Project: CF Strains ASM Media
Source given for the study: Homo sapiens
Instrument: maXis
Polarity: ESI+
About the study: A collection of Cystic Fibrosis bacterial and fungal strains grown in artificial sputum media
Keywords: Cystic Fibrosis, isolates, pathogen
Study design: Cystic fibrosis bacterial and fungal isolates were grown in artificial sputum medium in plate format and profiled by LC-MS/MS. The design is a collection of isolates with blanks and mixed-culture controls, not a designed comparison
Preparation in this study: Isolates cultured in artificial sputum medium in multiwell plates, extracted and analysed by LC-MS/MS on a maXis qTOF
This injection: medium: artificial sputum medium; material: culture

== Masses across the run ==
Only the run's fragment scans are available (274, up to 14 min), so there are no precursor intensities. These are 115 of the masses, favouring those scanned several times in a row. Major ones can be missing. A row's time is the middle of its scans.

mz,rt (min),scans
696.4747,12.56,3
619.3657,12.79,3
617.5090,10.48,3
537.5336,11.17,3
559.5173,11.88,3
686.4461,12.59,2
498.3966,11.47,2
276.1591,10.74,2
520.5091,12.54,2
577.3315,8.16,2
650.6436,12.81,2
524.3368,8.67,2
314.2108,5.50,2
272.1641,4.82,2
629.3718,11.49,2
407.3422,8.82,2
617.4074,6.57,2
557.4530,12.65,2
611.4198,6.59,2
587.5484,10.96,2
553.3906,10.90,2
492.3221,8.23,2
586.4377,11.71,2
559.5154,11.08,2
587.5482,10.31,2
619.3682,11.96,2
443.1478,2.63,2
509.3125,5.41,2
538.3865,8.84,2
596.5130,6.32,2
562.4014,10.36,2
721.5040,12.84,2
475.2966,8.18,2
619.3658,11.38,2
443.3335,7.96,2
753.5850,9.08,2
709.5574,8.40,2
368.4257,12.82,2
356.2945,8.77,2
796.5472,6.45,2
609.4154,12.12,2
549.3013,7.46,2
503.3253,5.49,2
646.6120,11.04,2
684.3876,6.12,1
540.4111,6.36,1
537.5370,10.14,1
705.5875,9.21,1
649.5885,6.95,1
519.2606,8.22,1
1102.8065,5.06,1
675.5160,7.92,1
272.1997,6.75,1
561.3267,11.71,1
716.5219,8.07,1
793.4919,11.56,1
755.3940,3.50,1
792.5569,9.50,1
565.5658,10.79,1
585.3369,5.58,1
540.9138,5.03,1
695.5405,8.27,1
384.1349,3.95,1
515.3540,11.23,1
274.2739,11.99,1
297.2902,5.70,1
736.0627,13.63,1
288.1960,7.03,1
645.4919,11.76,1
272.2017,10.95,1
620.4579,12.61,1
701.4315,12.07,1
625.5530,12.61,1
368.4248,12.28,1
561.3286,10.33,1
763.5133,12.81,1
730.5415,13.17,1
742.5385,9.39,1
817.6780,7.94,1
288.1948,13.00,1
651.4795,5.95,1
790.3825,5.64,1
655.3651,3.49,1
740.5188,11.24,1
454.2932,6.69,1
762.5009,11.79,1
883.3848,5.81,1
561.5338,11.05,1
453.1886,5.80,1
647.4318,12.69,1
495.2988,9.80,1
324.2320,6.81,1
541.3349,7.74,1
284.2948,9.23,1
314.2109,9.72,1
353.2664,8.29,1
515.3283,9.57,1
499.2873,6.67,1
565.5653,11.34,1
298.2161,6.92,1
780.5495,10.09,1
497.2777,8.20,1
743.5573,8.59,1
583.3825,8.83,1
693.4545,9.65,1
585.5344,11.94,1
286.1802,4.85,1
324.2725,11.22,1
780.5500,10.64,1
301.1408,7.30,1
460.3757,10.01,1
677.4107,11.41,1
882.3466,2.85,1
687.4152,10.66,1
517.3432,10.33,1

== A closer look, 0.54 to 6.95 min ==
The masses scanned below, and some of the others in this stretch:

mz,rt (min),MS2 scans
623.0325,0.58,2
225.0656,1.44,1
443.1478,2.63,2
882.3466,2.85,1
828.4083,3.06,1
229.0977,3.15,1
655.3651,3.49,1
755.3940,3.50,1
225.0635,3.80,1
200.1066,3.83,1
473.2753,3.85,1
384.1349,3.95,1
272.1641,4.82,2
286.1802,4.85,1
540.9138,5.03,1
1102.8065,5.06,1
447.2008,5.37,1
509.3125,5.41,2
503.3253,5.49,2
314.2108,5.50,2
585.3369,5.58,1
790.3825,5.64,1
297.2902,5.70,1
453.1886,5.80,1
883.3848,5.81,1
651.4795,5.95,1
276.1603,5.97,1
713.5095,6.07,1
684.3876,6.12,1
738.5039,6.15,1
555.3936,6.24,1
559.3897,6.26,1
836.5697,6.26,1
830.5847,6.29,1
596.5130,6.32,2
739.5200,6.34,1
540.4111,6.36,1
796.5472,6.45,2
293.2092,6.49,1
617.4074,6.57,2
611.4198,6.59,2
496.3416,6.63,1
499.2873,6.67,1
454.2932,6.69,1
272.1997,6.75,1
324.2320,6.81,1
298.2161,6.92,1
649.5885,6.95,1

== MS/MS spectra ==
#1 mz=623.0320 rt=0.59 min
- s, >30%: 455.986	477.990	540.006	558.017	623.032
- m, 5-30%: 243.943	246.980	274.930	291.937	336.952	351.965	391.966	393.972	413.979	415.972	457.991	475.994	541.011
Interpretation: Not annotated.

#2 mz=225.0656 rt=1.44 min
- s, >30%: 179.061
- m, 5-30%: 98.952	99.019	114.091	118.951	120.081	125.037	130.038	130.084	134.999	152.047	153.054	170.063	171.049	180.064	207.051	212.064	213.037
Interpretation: C13H9N2O2+; most likely C13H8N2O2 as [M+H]+. No structure assigned. Some main peaks are unassigned, so the spectrum may be mixed.

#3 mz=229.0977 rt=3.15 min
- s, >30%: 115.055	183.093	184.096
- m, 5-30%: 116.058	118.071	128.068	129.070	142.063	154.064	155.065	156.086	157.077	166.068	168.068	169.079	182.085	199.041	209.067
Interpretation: C13H13N2O2+; most likely C13H12N2O2 as [M+H]+. No structure assigned.
Peaks:
- 183.093 C12H11N2+ (loss of CH2O2)
- 157.077 C10H9N2+ (loss of C3H4O2)
- 154.064 C11H8N+ (loss of C2H5NO2)
- 129.070 C10H9+ (loss of C3H4N2O2)
- 115.055 C9H7+ (loss of C4H6N2O2)

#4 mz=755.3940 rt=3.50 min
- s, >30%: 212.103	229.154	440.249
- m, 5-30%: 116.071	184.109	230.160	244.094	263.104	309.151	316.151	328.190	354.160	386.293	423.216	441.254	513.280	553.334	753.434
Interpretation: By mass alone: 116.071 C5H10NO2+.

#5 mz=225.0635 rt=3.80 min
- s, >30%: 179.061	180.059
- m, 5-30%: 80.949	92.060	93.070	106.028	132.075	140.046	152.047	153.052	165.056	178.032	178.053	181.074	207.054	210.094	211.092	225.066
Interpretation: Losses from the precursor: CO2 to 181.074. By mass alone: 93.070 C7H9+.

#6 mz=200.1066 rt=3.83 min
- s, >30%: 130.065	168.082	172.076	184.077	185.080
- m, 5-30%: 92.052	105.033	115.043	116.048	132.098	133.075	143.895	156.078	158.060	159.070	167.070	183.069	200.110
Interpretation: Losses from the precursor: C2H4 to 172.076, C3H6 to 158.060.

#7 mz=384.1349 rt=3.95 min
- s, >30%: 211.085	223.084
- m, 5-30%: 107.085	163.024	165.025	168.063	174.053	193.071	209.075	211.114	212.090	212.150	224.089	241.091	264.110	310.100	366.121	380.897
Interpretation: Unassigned.

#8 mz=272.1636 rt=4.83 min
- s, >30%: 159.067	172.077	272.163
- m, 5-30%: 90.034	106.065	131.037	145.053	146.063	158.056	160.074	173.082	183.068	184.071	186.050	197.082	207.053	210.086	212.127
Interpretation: C17H22NO2+; most likely C17H21NO2 as [M+H]+. No structure assigned.

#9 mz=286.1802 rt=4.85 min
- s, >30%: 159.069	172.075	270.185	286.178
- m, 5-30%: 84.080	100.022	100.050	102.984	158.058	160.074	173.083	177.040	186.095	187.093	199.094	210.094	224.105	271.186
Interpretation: C18H24NO2+; most likely C18H23NO2 as [M+H]+. No structure assigned. Likely class: Quinolines and derivatives.
Peaks:
- 286.178 C18H24NO2+ (precursor)
- 172.075 C11H10NO+ (loss of C7H14O)
- 84.080 C5H10N+
Structure candidates for C18H23NO2 [M+H]+, most likely first:
- CC(=O)CCCCCCCc1cc(=O)c2ccccc2[nH]1: 0.29
- something else: 0.71

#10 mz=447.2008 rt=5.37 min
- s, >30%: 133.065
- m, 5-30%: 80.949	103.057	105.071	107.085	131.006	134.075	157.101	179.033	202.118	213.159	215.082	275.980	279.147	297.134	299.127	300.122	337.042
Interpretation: Ion formula probably C24H31O8+. Some main peaks are unassigned, so the spectrum may be mixed.

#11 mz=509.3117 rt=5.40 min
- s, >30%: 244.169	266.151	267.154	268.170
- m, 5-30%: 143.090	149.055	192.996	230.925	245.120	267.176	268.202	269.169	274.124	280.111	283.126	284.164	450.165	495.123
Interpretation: Ion formula probably C32H42N2NaO2+. This ion alone may not settle the call.
Peaks:
- 274.124 C19H16NO+
- 268.202 C17H27NNa+
- 268.170 C18H22NO+
- 267.176 C19H23O+
- 266.151 C16H21NNaO+

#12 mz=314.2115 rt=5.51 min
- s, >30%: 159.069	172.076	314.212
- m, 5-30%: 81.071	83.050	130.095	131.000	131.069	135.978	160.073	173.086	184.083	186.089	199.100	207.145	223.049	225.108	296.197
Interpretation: C20H28NO2+; most likely C20H27NO2 as [M+H]+. No structure assigned.

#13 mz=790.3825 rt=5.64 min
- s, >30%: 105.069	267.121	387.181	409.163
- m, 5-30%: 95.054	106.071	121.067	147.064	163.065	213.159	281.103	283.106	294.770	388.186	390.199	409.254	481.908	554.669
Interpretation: Ion formula probably C44H56NO12+. This ion alone may not settle the call.
Peaks:
- 409.254 C30H33O+
- 409.163 C24H25O6+
- 390.199 C14H32NO11+
- 387.181 C22H27O6+
- 281.103 C14H17O6+
- 267.121 C14H19O5+
- 147.064 C6H11O4+
- 105.069 C8H9+

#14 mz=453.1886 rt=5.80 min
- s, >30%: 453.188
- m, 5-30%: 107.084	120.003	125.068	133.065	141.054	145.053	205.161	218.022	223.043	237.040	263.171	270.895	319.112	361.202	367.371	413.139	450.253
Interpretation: Ion formula probably C24H30NaO7+. A better scan would help confirm this.

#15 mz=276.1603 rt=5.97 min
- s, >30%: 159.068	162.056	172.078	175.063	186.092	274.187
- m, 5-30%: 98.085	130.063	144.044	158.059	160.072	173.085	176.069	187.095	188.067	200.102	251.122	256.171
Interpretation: C16H22NO3+; most likely C16H21NO3 as [M+H]+. No structure assigned. Likely class: Quinolines and derivatives.
Peaks:
- 186.092 C12H12NO+ (loss of C4H10O2)
- 162.056 C9H8NO2+ (loss of C7H14O)
- 158.059 C10H8NO+ (loss of C6H14O2)
- 144.044 C9H6NO+ (loss of C7H16O2)

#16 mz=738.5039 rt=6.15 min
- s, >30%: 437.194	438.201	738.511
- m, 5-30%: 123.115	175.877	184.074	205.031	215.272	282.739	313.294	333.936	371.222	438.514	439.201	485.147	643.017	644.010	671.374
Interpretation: Ion formula probably C41H73NO8P+.
Peaks:
- 738.511 C41H73NO8P+ (precursor)
- 438.201 C22H33NO6P+

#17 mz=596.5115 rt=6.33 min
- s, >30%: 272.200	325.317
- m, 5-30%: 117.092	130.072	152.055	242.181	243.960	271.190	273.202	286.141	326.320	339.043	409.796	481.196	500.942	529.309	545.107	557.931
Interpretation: No confident match or formula.

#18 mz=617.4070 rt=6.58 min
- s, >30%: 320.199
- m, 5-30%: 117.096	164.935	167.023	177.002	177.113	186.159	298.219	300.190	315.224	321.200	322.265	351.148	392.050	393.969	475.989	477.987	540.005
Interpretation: [2M+Na]+ of C20H27NO; a weak lead is CCCCCCCCC=CCc1cc(=O)c2ccccc2[nH]1 or something close to it. Likely class: Quinolines and derivatives. This ion alone may not settle the call.

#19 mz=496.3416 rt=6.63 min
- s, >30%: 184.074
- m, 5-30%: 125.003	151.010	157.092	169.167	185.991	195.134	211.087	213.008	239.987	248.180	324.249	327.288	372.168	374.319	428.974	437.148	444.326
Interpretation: Ion formula probably C24H51NO7P+.
Peaks:
- 327.288 C20H39O3+ (loss of C4H12NO4P)
- 184.074 C5H15NO4P+

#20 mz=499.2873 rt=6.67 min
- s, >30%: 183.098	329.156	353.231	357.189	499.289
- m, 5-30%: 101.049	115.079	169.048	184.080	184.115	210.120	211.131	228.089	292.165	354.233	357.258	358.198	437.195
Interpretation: Ion formula probably C24H44NaO9+.

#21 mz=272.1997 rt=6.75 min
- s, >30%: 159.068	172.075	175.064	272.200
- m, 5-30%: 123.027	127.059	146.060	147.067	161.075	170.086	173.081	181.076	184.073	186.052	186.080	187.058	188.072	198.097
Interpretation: [M+H]+ of C18H25NO; a weak lead is 2-Nonylquinolin-4(1h)-One, CCCCCCCCCc1cc(=O)c2ccccc2[nH]1 or something close to it. Likely class: Quinolines and derivatives.
Peaks:
- 272.200 C18H26NO+ (precursor)
- 172.075 C11H10NO+ (loss of C7H16)
- 146.060 C9H8NO+ (loss of C9H18)
Structure candidates for C18H25NO [M+H]+, most likely first:
- 2-Nonylquinolin-4(1h)-One, CCCCCCCCCc1cc(=O)c2ccccc2[nH]1: 0.31
- something else: 0.69

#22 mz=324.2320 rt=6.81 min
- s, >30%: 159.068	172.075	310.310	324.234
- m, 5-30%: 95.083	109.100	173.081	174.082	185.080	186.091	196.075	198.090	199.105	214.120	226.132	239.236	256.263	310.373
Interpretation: Ion formula probably C22H30NO+. Likely class: Quinolines and derivatives.
Peaks:
- 324.234 C22H30NO+ (precursor)
- 198.090 C13H12NO+ (loss of C9H18)
- 196.075 C13H10NO+ (loss of C9H20)
- 186.091 C12H12NO+ (loss of C10H18)
- 172.075 C11H10NO+ (loss of C11H20)
- 109.100 C8H13+

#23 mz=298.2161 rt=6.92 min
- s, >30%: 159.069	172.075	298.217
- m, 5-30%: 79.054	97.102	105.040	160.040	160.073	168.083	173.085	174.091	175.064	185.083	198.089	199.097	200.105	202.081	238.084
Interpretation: C20H28NO+; most likely C20H27NO as [M+H]+. No structure assigned. Likely class: Quinolines and derivatives.
Peaks:
- 298.217 C20H28NO+ (precursor)
- 174.091 C11H12NO+ (loss of C9H16)
- 172.075 C11H10NO+ (loss of C9H18)
- 97.102 C7H13+
- 79.054 C6H7+

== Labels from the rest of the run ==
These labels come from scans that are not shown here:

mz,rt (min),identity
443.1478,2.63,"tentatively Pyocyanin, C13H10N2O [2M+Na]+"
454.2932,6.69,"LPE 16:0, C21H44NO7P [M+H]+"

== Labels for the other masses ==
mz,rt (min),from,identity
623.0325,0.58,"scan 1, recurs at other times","unknown (perhaps background, or a peak's tail)"
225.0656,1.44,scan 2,probably C13H8N2O2 [M+H]+ (the spectrum may be mixed)
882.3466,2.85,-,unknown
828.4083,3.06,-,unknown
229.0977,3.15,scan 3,probably C13H12N2O2 [M+H]+
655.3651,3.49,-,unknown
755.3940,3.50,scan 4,unknown
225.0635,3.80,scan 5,unknown
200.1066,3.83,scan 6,unknown
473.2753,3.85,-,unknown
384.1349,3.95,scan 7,unknown
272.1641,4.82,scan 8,probably C17H21NO2 [M+H]+
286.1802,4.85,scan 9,probably C18H23NO2 [M+H]+
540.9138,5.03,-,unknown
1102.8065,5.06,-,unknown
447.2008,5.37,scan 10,tentatively C24H31O8+ (the spectrum may be mixed)
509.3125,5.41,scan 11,tentatively C32H42N2NaO2+
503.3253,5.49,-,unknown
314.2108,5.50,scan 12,probably C20H27NO2 [M+H]+
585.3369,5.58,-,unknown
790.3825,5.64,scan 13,tentatively C44H56NO12+
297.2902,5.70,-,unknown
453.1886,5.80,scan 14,tentatively C24H30NaO7+
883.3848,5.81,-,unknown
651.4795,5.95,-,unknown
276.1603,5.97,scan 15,probably C16H21NO3 [M+H]+
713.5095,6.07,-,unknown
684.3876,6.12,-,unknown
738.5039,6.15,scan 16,tentatively C41H73NO8P+
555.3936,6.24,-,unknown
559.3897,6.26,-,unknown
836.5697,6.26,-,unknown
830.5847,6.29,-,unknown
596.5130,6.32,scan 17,unknown
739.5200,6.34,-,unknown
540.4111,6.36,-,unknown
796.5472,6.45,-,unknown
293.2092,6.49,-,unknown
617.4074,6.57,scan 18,"tentatively CCCCCCCCC=CCc1cc(=O)c2ccccc2[nH]1 or an isomer, C20H27NO [2M+Na]+"
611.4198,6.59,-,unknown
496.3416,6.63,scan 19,tentatively C24H51NO7P+
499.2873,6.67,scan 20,tentatively C24H44NaO9+
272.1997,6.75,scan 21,"tentatively 2-Nonylquinolin-4(1h)-One or an isomer, C18H25NO [M+H]+"
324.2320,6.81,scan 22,tentatively C22H30NO+
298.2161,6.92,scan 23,probably C20H27NO [M+H]+
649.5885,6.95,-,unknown